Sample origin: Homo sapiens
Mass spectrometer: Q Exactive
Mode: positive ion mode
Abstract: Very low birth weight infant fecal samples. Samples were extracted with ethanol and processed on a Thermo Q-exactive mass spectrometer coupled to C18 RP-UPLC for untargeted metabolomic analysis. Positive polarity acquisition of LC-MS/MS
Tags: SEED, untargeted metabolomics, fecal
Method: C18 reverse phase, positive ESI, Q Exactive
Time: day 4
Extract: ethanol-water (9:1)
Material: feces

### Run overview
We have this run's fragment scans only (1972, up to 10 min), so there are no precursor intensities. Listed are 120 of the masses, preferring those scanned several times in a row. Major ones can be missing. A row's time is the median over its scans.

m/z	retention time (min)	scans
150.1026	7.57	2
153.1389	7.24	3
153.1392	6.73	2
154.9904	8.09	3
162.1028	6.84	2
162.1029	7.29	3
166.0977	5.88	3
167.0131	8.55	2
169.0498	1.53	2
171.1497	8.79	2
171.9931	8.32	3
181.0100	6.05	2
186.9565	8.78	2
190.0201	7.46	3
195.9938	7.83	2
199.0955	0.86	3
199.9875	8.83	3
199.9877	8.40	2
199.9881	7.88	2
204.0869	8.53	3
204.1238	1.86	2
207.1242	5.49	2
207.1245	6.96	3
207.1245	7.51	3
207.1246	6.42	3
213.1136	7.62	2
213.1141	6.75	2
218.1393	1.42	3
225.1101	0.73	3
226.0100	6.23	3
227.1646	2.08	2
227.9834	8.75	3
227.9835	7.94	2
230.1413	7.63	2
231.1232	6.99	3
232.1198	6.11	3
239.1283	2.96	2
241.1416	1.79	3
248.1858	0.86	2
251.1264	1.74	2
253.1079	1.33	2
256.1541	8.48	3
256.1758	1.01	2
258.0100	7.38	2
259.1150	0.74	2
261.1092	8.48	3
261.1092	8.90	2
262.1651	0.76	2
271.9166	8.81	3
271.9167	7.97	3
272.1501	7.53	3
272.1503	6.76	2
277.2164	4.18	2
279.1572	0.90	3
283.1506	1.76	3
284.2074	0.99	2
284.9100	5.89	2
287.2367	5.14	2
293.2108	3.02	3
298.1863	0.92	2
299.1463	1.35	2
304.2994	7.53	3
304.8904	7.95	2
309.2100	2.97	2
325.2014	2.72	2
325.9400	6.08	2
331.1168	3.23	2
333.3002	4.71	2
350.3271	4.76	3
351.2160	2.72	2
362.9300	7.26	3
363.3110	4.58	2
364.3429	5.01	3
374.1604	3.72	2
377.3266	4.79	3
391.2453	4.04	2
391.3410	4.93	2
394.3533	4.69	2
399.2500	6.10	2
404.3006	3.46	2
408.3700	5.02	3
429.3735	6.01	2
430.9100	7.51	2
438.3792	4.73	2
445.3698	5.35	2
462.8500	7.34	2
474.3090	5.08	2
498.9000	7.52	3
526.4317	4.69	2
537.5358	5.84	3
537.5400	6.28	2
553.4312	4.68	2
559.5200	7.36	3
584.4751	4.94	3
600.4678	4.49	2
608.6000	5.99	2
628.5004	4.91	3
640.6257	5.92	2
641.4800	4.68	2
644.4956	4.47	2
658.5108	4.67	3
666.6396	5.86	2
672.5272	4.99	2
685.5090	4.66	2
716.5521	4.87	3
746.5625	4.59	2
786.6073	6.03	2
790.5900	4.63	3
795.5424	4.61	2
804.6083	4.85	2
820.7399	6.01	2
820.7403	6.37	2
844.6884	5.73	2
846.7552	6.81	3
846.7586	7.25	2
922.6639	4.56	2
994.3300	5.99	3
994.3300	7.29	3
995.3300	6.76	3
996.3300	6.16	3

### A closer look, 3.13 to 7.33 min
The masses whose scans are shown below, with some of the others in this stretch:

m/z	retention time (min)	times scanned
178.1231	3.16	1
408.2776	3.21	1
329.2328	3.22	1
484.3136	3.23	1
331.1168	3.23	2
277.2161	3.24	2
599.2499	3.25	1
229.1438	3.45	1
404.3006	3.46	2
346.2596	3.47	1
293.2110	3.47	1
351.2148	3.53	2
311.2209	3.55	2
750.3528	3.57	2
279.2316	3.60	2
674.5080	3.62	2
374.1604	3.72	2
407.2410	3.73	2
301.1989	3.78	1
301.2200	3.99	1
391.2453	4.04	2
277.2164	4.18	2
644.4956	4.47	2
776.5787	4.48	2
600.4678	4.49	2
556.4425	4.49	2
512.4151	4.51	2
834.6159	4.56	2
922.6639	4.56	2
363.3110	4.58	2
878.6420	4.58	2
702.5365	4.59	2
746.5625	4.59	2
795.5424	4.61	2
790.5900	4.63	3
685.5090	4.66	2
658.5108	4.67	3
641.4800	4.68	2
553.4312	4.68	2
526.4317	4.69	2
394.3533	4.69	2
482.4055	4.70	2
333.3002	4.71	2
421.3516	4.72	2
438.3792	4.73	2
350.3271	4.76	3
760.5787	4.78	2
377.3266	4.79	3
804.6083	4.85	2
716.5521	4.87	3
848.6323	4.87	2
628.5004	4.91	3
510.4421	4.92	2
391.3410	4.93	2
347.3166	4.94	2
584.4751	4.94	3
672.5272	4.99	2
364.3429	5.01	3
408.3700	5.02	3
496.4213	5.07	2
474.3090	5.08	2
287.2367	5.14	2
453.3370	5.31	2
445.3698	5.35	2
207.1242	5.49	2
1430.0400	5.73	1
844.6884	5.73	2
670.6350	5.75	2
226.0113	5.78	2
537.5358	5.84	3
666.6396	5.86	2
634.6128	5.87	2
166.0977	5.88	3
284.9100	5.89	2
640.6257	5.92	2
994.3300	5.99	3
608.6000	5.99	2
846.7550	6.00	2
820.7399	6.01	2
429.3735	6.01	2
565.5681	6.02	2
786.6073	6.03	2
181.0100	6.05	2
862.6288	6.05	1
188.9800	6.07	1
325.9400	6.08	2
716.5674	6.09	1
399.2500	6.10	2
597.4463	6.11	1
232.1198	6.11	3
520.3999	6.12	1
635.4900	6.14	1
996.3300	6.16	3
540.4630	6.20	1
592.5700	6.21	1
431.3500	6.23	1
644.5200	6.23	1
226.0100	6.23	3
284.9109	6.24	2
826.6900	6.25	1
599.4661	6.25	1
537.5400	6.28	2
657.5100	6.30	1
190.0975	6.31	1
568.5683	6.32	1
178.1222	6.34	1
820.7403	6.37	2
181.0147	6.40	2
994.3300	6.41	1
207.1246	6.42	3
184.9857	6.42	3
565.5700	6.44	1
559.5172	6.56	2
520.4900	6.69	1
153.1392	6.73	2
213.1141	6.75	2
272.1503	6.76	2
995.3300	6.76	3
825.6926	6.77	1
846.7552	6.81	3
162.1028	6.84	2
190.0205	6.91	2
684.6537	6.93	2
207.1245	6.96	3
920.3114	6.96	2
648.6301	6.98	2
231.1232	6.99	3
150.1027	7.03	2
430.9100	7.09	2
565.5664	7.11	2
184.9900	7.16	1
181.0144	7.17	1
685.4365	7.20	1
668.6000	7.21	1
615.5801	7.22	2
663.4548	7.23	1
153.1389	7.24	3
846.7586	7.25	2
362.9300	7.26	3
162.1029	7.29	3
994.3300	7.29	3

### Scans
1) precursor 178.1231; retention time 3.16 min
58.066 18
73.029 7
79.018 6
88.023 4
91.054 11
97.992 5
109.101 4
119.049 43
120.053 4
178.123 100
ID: Composition C11H16NO+; not identified further. Confidence 1.00.
Chance of each structure for C11H16NO [M]+: (2-formylphenyl)methyl-trimethylazanium, C[N+](C)(C)Cc1ccccc1C=O: 0.16; trimethyl(phenacyl)azanium, C[N+](C)(C)CC(=O)c1ccccc1: 0.09; (3-formylphenyl)methyl-trimethylazanium, C[N+](C)(C)Cc1cccc(C=O)c1: 0.06; something else: 0.69

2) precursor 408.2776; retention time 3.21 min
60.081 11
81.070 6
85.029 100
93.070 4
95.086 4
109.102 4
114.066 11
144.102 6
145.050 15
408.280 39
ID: Ion C23H38NO5+, likely [M+H]+ of C23H37NO5; structure open. Confidence 0.74.

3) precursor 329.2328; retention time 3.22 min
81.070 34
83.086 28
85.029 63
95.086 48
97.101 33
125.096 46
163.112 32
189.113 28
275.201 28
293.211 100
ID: Tentative composition C18H33O5+. Confidence 0.75.

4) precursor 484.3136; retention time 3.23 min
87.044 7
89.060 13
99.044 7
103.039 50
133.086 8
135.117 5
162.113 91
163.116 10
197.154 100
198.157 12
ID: Peaks explained: 197.154 C12H21O2+, 162.113 C7H16NO3+. Composition C22H46NO10+; not identified further. Confidence 0.94.

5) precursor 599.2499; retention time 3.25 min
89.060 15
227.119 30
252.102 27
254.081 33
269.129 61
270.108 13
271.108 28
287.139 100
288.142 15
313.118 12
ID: Ion C33H35N4O7+, likely [M+H]+ of C33H34N4O7; structure open. Confidence 0.94. Class: Tetrapyrroles and derivatives.
Chance of each structure for C33H34N4O7 [M+H]+: C=CC1=C(C)C(=Cc2[nH]c(C(=O)c3[nH]c(C=C4NC(=O)C(C)=C4C=C)c(C)c3CCC(=O)O)c(CCC(=O)O)c2C)NC1=O: 0.45; something else: 0.55

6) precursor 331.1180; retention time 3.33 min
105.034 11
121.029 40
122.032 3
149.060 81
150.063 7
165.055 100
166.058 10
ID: Peaks explained: 165.055 C9H9O3+, 149.060 C9H9O2+, 121.029 C7H5O2+, 105.034 C7H5O+. Ion C18H19O6+, likely [M+H]+ of C18H18O6; structure open. Confidence 0.96. Class: Benzene and substituted derivatives.
Chance of each structure for C18H18O6 [M+H]+: O=C(OCCOCCOC(=O)c1ccc(O)cc1)c1ccccc1 (in silico): 0.15; O=C(OCCOCCOC(=O)c1ccccc1O)c1ccccc1 (in silico): 0.03; something else: 0.82

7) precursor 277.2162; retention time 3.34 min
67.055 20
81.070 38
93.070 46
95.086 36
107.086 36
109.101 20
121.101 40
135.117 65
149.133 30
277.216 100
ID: Composition C18H29O2+; not identified further. Confidence 1.00. Class: Fatty Acyls.

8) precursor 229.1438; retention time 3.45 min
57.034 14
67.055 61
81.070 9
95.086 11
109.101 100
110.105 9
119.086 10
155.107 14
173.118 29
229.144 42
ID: Ion C12H21O4+, likely [M+H]+ of C12H20O4; structure open. Confidence 0.96.

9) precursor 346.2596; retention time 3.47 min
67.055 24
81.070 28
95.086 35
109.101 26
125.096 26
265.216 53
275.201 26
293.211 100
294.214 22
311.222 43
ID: Ion C18H36NO5+, likely [M+NH4]+ of C18H32O5; structure open. Confidence 0.97. Class: Fatty Acyls.

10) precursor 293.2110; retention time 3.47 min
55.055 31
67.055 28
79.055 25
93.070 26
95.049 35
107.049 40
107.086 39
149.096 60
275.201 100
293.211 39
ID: Elutes with scan 9, and together they fit one molecule, C18H32O5, as [M+NH4]+ there and [M+H-2H2O]+ here. That would make the ion C18H29O3+.

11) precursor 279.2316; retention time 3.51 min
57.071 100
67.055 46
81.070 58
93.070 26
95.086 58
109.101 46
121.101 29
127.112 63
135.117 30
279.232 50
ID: Composition C18H31O2+; not identified further. Confidence 1.00.

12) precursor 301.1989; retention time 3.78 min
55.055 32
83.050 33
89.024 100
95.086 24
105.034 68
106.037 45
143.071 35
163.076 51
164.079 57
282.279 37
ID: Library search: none. No confident formula. Low-mass fragments fit 95.086 C7H11+, 89.024 C3H5O3+, 83.050 C5H7O+, 55.055 C4H7+.

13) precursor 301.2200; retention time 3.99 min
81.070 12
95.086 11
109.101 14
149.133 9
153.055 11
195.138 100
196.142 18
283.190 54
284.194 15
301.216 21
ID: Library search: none. No confident formula. Low-mass fragments fit 109.101 C8H13+, 95.086 C7H11+, 81.070 C6H9+.

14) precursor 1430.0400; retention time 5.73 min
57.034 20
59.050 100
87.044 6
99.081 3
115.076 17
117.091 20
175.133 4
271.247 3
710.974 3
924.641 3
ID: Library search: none. No confident formula. Low-mass fragments fit 87.044 C4H7O2+, 59.050 C3H7O+, 57.034 C3H5O+.

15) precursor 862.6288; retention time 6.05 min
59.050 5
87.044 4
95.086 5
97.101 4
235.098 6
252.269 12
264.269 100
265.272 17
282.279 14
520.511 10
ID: Fragment formulas: 282.279 C18H36NO+, 264.269 C18H34N+. Tentatively the lipid Hex2Cer 34:1;O2 (C46H87NO13, [M+H]+). Confidence 0.69.

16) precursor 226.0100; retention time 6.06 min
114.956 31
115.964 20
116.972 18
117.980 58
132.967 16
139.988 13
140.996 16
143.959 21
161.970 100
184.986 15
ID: Reads as inorganic or metal-containing ion. Confidence 0.80.

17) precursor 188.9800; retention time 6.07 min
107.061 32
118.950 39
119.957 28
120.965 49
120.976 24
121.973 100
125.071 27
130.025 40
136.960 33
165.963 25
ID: Reads as inorganic or metal-containing ion. Confidence 0.80.

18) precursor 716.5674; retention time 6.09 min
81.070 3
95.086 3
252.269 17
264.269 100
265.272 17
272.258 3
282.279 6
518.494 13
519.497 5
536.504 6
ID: Fragment formulas: 264.269 C18H34N+, 252.269 C17H34N+. Likely the lipid HexCer 34:1;O3 (C40H77NO9, [M+H]+). Confidence 0.73.

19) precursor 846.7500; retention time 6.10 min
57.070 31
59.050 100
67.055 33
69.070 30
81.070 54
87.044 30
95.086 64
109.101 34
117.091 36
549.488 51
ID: Tentative composition C53H100NO6+.

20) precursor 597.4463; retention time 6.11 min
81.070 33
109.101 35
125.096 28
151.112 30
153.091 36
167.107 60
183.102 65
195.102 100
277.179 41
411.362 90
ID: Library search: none. No confident formula. Low-mass fragments fit 109.101 C8H13+, 81.070 C6H9+.

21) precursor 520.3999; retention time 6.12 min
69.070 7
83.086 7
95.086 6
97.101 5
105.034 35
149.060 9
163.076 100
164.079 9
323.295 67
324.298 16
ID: Fragments: 323.295 C21H39O2+, 163.076 C10H11O2+, 149.060 C9H9O2+, 105.034 C7H5O+. Ion C31H54NO5+, likely [M+NH4]+ of C31H50O5; structure open. Confidence 0.75.
Chance of each structure for C31H50O5 [M+NH4]+: CCCCCCCCC=CCCCCCCCC(=O)OCC(C)OCC(C)OC(=O)c1ccccc1 (in silico): 0.09; CCCCCCCCC=CCCCCCCCC(=O)OC(C)COC(C)COC(=O)c1ccccc1 (in silico): 0.06; something else: 0.85

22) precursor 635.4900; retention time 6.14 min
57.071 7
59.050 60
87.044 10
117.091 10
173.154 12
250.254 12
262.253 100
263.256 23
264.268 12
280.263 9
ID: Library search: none. No confident formula. Low-mass fragments fit 173.154 C10H21O2+, 117.091 C6H13O2+, 87.044 C4H7O2+, 59.050 C3H7O+, 57.071 C4H9+.

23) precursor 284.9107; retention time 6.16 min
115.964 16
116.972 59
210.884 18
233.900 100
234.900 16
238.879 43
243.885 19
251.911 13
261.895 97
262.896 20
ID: Reads as inorganic or metal-containing ion. Confidence 0.80.

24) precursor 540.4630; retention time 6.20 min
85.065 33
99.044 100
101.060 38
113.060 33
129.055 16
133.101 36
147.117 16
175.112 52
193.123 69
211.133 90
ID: Assigned ions: 211.133 C12H19O3+, 193.123 C12H17O2+, 175.112 C12H15O+, 133.101 C10H13+, 101.060 C5H9O2+, 99.044 C5H7O2+. Tentative composition C32H62NO5+. Confidence 0.58.

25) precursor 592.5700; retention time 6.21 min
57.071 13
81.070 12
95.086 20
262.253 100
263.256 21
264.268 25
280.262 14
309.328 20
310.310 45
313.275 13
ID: Peaks explained: 310.310 C20H40NO+, 264.268 C18H34N+, 262.253 C18H32N+, 95.086 C7H11+. Tentatively the lipid Cer 38:2;O2 (C38H73NO3, [M+H]+). Confidence 0.65.

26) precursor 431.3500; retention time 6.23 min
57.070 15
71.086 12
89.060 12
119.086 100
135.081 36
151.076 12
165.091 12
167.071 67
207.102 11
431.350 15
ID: Tentative composition C28H47O3+. Confidence 0.57.
Chance of each structure for C28H46O3 [M+H]+: CC(=CCC1=C(O)C(C)=C(C)C(=O)C1=O)CCCC(C)CCCC(C)CCCC(C)C: 0.15; CC1=C(C)C2=C(CCC(C)(CCCC(C)CCCC(C)CCCC(C)C)O2)C(=O)C1=O: 0.13; something else: 0.72

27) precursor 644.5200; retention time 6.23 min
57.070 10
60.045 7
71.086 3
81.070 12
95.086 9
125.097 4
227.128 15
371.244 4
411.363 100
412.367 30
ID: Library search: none. No confident formula. Low-mass fragments fit 95.086 C7H11+, 81.070 C6H9+, 60.045 C2H6NO+, 57.070 C4H9+.

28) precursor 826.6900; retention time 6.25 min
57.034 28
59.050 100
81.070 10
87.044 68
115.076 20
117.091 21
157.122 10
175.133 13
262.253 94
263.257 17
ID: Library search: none. No confident formula. Low-mass fragments fit 115.076 C6H11O2+, 87.044 C4H7O2+, 81.070 C6H9+, 59.050 C3H7O+, 57.034 C3H5O+.

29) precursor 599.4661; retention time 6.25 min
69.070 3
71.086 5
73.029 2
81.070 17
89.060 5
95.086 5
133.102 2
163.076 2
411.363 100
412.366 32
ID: Assigned product ions: 411.363 C29H47O+, 81.070 C6H9+. Ion C38H63O5+, likely [M+H]+ of C38H62O5; structure open. Confidence 0.78. Class: Steroids and steroid derivatives.
Chance of each structure for C38H62O5 [M+H]+: CCC(CCC(C)C1CCC2C3C(=O)C=C4CC(OC(=O)CCCCCCCC(=O)O)CCC4(C)C3CCC12C)C(C)C (in silico): 0.13; CCCCCCCCCCCCC=CC12C(=O)OC3(C)OC4(C)OC(=O)C(=CC1CCCCCCCCCCCC)C4C32: 0.06; something else: 0.81

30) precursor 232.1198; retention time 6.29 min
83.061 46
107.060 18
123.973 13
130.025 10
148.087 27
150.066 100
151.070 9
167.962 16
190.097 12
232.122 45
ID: Ion C11H14N5O+, likely [M+H]+ of C11H13N5O; structure open. Confidence 0.83.

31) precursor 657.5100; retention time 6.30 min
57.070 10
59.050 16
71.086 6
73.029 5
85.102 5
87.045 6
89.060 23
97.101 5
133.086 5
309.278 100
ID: Tentative composition C39H70NaO6+. Another ion of the same compound would help confirm this. Confidence 0.53.

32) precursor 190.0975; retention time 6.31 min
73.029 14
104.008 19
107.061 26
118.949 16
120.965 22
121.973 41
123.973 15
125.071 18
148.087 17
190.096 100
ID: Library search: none. No confident formula. Losses from the precursor: C2H2O to 148.087. Low-mass fragments fit 148.087 C8H10N3+, 107.061 C6H7N2+.

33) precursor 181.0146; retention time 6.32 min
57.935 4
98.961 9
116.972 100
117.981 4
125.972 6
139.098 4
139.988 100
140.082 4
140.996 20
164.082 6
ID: Likely nickel adduct ion: NiC6H9N3+. Confidence 0.54.

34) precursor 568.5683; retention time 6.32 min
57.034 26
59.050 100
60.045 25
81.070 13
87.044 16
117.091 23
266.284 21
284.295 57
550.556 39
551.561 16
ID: Likely the lipid Cer 36:0;O2 (C36H73NO3, [M+H]+). Confidence 0.75.

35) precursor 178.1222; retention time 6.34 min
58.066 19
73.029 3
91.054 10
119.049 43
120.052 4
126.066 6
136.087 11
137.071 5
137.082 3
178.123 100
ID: Tentative composition C11H16NO+. A better scan would help confirm this. Confidence 0.85.
Chance of each structure for C11H16NO [M]+: (3-formylphenyl)methyl-trimethylazanium, C[N+](C)(C)Cc1cccc(C=O)c1: 0.24; (2-formylphenyl)methyl-trimethylazanium, C[N+](C)(C)Cc1ccccc1C=O: 0.20; trimethyl(phenacyl)azanium, C[N+](C)(C)CC(=O)c1ccccc1: 0.11; (4-formylphenyl)methyl-trimethylazanium, C[N+](C)(C)Cc1ccc(C=O)cc1: 0.03; something else: 0.42

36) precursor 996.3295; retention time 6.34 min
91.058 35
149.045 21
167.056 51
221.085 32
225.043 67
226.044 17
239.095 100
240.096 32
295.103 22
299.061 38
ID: Reads as siloxane background ion. Confidence 0.95.

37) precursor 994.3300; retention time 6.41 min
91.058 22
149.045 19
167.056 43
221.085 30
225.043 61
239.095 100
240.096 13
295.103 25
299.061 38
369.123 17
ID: Reads as siloxane background ion. Confidence 0.95.

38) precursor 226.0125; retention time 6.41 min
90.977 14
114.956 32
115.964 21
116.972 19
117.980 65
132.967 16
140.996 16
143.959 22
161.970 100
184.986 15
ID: Reads as inorganic or metal-containing ion. Confidence 0.80.

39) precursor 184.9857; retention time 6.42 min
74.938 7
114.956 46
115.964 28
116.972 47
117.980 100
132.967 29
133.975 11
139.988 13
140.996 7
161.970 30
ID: Reads as inorganic or metal-containing ion. Confidence 0.80.

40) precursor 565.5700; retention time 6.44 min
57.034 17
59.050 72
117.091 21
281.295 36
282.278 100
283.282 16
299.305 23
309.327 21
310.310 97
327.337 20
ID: Composition C36H73N2O2+; not identified further. Confidence 1.00. Class: Fatty Acyls.

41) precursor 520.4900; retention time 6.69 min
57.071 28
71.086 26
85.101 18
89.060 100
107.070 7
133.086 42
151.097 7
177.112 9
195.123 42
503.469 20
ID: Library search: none. No confident formula. Low-mass fragments fit 107.070 C4H11O3+, 89.060 C4H9O2+, 85.101 C6H13+, 71.086 C5H11+, 57.071 C4H9+.

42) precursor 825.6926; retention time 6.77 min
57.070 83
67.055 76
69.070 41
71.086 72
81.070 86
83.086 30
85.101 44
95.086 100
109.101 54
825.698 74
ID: Tentative composition C51H94NaO6+. Confidence 0.74.

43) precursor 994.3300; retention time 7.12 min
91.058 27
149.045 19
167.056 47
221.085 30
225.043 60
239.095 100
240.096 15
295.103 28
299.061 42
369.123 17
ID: Reads as siloxane background ion. Confidence 0.95.

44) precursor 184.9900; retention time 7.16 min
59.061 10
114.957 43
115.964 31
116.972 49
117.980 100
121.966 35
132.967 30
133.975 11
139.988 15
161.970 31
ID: Reads as inorganic or metal-containing ion. Confidence 0.80.

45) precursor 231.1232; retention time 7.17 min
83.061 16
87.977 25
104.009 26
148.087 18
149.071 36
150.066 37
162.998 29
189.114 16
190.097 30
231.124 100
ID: Tentative composition C12H15N4O+. The call may need more than this one scan. Confidence 0.74.

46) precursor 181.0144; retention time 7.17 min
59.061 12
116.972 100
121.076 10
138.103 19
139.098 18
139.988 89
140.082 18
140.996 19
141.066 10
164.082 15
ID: Likely nickel adduct ion: NiC6H9N3+. Confidence 0.54.

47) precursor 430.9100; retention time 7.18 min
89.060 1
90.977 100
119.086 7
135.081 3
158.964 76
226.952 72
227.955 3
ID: Reads as salt cluster ion. Confidence 0.80.

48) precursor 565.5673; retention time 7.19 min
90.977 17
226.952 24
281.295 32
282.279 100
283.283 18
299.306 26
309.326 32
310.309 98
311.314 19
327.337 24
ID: Peaks explained: 310.309 C20H40NO+, 282.279 C18H36NO+. [M+H]+ of C36H72N2O2; probably N-[2-(hexadecanoylamino)ethyl]octadecanamide, CCCCCCCCCCCCCCCCCC(=O)NCCNC(=O)CCCCCCCCCCCCCCC or a near isomer. Confidence 0.73. Class: Fatty Acyls.

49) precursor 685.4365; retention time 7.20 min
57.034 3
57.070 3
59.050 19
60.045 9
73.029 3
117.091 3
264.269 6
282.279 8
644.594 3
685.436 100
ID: Composition C42H63NaO4P+; not identified further. Another ion of the same compound would help confirm this.

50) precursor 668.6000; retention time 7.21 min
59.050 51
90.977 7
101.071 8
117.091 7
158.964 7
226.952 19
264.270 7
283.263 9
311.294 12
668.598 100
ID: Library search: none. No confident formula. Low-mass fragments fit 101.071 C4H9N2O+, 59.050 C3H7O+.

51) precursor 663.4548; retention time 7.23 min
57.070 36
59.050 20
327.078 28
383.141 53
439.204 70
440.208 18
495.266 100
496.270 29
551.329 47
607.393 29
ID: Fragment formulas: 551.329 C34H48O4P+, 495.266 C30H40O4P+, 439.204 C26H32O4P+, 383.141 C22H24O4P+. C42H63O4P, [M+H]+: Tris(2,4-di-tert-butylphenyl)phosphate or an isomer (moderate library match). CC(C)(C)c1ccc(OP(=O)(Oc2ccc(C(C)(C)C)cc2C(C)(C)C)Oc2ccc(C(C)(C)C)cc2C(C)(C)C)c(C(C)(C)C)c1. Compound class: Organic acids and derivatives > Organic phosphoric acids and derivatives.

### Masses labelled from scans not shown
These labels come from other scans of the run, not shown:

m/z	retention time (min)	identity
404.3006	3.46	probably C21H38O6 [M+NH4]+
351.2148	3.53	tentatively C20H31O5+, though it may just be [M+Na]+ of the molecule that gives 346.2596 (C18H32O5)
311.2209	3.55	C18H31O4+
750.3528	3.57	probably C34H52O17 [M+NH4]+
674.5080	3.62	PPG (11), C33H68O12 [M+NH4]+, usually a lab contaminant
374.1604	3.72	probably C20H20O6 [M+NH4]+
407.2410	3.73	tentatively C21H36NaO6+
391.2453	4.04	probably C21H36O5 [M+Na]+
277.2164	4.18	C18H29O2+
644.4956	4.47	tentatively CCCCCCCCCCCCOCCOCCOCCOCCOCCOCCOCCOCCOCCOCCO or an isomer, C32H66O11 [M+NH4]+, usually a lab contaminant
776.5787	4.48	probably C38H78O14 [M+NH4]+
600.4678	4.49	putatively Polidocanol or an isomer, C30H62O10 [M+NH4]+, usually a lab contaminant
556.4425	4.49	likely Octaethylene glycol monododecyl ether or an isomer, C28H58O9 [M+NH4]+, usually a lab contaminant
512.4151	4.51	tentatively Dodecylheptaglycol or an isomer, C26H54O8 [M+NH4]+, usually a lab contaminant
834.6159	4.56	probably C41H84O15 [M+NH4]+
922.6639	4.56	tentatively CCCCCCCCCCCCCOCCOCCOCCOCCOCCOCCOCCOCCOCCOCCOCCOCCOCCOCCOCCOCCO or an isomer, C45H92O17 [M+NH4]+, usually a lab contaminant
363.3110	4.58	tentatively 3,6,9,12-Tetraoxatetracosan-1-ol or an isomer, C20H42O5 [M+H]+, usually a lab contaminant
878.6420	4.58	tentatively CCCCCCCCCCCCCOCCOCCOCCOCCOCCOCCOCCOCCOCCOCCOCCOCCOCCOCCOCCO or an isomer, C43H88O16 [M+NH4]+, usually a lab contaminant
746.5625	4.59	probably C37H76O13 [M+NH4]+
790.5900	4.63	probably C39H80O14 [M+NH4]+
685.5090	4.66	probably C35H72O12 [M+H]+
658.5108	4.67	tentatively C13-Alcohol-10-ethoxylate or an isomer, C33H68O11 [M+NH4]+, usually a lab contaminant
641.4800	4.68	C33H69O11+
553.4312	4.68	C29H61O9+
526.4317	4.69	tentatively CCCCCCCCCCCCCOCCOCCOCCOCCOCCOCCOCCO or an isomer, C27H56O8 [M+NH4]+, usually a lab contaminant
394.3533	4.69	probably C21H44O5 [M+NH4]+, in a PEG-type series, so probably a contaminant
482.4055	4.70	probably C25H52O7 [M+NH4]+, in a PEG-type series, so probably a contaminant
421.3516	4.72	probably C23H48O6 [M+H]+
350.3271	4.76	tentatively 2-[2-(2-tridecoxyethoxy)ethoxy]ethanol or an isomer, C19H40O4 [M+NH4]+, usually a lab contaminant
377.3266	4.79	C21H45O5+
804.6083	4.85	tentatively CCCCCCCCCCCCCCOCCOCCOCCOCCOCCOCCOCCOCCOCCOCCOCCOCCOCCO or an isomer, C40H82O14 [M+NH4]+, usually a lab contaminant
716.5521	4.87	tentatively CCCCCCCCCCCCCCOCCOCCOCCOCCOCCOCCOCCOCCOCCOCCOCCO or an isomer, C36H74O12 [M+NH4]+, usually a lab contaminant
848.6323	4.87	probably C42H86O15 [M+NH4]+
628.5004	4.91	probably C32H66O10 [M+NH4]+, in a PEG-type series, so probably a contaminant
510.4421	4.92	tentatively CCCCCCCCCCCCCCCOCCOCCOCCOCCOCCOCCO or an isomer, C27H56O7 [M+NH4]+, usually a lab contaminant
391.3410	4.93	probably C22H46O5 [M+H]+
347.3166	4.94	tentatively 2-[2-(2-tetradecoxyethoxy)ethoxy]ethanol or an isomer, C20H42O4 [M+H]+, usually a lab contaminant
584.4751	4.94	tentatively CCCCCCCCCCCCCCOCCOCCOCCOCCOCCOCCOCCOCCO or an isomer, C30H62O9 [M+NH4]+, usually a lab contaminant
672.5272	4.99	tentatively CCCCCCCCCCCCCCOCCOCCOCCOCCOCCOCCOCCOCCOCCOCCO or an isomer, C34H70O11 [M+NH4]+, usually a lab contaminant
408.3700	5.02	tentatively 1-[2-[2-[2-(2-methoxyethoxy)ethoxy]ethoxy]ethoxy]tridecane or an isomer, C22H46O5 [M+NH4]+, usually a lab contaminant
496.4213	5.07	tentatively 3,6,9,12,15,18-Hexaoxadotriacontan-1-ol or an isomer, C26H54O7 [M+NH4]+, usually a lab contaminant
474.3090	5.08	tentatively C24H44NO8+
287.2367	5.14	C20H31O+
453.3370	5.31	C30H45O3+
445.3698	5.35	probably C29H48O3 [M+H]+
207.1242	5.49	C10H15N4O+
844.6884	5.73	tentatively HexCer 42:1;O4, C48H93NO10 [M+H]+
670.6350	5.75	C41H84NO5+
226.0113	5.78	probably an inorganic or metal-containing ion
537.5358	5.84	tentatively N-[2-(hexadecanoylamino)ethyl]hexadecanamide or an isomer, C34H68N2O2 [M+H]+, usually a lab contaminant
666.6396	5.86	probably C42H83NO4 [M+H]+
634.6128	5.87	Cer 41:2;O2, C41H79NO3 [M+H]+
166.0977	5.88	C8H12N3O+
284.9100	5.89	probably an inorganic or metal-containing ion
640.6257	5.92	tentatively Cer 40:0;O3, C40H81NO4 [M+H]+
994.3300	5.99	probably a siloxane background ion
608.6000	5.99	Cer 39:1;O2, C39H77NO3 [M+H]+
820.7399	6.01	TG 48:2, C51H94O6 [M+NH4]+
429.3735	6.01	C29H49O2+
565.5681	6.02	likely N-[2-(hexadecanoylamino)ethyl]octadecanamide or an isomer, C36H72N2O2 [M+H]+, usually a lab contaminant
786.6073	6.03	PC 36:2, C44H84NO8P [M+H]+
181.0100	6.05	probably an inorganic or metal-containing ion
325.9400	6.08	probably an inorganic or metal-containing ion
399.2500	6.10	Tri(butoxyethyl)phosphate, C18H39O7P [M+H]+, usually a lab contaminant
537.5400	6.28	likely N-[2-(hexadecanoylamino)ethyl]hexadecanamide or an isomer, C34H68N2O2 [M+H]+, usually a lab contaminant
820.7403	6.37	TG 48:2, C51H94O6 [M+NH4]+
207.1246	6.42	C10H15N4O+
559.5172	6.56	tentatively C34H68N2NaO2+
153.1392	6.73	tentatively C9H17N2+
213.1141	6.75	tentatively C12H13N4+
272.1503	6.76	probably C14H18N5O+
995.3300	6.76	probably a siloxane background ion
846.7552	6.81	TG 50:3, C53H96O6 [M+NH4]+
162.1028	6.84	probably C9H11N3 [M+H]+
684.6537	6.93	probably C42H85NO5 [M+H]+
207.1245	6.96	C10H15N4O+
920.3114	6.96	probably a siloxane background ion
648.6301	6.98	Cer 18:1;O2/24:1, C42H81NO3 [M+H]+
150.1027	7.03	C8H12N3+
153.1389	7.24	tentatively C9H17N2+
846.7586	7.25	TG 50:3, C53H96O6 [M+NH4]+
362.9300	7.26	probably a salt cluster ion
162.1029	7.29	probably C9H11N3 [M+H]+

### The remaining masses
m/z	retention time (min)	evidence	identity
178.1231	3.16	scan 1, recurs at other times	C11H16NO+ (perhaps background, or a peak's tail)
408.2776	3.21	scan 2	probably C23H37NO5 [M+H]+
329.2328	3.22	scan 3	tentatively C18H33O5+
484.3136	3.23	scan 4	C22H46NO10+
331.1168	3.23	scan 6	probably C18H18O6 [M+H]+
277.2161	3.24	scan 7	C18H29O2+
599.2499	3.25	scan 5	probably C33H34N4O7 [M+H]+
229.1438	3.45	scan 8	probably C12H20O4 [M+H]+
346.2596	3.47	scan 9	probably C18H32O5 [M+NH4]+
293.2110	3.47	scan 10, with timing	probably [M+H-2H2O]+ of the molecule that gives 346.2596 (C18H32O5)
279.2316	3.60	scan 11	C18H31O2+
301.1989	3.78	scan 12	unassigned
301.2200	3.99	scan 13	unassigned
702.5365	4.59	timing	probably [M+NH4]+ of the molecule that gives 685.5090 (C35H72O12)
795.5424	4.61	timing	probably [M+Na]+ of the molecule that gives 790.5900 (C39H80O14)
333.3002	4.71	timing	probably [M+H]+ of the molecule that gives 350.3271 (tentatively 2-[2-(2-tridecoxyethoxy)ethoxy]ethanol or an isomer), usually a lab contaminant
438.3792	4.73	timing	probably [M+NH4]+ of the molecule that gives 421.3516 (C23H48O6)
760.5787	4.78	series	probably an ethoxylated polymer, one of a series with steps of C2H4O
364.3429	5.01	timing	probably [M+NH4]+ of the molecule that gives 347.3166 (tentatively 2-[2-(2-tetradecoxyethoxy)ethoxy]ethanol or an isomer), usually a lab contaminant
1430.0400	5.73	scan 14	unassigned
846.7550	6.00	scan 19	tentatively C53H100NO6+
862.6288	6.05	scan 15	tentatively Hex2Cer 34:1;O2, C46H87NO13 [M+H]+
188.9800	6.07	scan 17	probably an inorganic or metal-containing ion
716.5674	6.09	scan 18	likely HexCer 34:1;O3, C40H77NO9 [M+H]+
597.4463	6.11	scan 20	unassigned
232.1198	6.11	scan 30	probably C11H13N5O [M+H]+
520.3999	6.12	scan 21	probably C31H50O5 [M+NH4]+
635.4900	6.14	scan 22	unassigned
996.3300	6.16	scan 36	probably a siloxane background ion
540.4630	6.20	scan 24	tentatively C32H62NO5+
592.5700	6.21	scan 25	tentatively Cer 38:2;O2, C38H73NO3 [M+H]+
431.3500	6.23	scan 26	tentatively C28H47O3+
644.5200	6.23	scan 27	unassigned
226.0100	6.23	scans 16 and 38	probably an inorganic or metal-containing ion
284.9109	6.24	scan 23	probably an inorganic or metal-containing ion
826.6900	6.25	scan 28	unassigned
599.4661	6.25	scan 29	probably C38H62O5 [M+H]+
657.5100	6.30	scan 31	tentatively C39H70NaO6+
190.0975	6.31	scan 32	unassigned
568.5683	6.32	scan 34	likely Cer 36:0;O2, C36H73NO3 [M+H]+
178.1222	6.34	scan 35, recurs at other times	tentatively C11H16NO+ (perhaps background, or a peak's tail)
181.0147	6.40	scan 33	probably a nickel adduct ion
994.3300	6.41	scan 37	probably a siloxane background ion
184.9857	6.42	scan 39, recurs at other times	probably an inorganic or metal-containing ion (perhaps background, or a peak's tail)
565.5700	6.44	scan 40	C36H73N2O2+
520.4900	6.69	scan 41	unassigned
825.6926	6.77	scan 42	tentatively C51H94NaO6+
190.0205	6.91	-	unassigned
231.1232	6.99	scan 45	tentatively C12H15N4O+
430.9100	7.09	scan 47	probably a salt cluster ion
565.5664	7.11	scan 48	likely N-[2-(hexadecanoylamino)ethyl]octadecanamide or an isomer, C36H72N2O2 [M+H]+, usually a lab contaminant
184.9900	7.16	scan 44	probably an inorganic or metal-containing ion
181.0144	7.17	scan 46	probably a nickel adduct ion
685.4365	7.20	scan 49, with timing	probably [M+Na]+ of the molecule that gives 663.4548 (tentatively Tris(2,4-di-tert-butylphenyl)phosphate or an isomer), usually a lab contaminant
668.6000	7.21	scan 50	unassigned
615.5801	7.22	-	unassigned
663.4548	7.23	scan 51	tentatively Tris(2,4-di-tert-butylphenyl)phosphate or an isomer, C42H63O4P [M+H]+, usually a lab contaminant
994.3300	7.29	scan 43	probably a siloxane background ion

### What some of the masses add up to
- At 3.47 min, 2 masses probably come from one molecule, C18H32O5: 346.2596 [M+NH4]+ and 293.2110 [M+H-2H2O]+.
- At 4.63 min, 2 masses probably come from one molecule, C39H80O14: 790.5900 [M+NH4]+ and 795.5424 [M+Na]+.
- At 4.66 min, 2 masses probably come from one molecule, C35H72O12: 685.5090 [M+H]+ and 702.5365 [M+NH4]+.
- At 4.72 min, 2 masses probably come from one molecule, C23H48O6: 421.3516 [M+H]+ and 438.3792 [M+NH4]+.
- At 4.76 min, 2 masses probably come from one molecule, tentatively 2-[2-(2-tridecoxyethoxy)ethoxy]ethanol or an isomer (C19H40O4), usually a lab contaminant: 350.3271 [M+NH4]+ and 333.3002 [M+H]+.
- At 4.94 min, 2 masses probably come from one molecule, tentatively 2-[2-(2-tetradecoxyethoxy)ethoxy]ethanol or an isomer (C20H42O4), usually a lab contaminant: 347.3166 [M+H]+ and 364.3429 [M+NH4]+.
- At 7.23 min, 2 masses probably come from one molecule, tentatively Tris(2,4-di-tert-butylphenyl)phosphate or an isomer (C42H63O4P), usually a lab contaminant: 663.4548 [M+H]+ and 685.4365 [M+Na]+.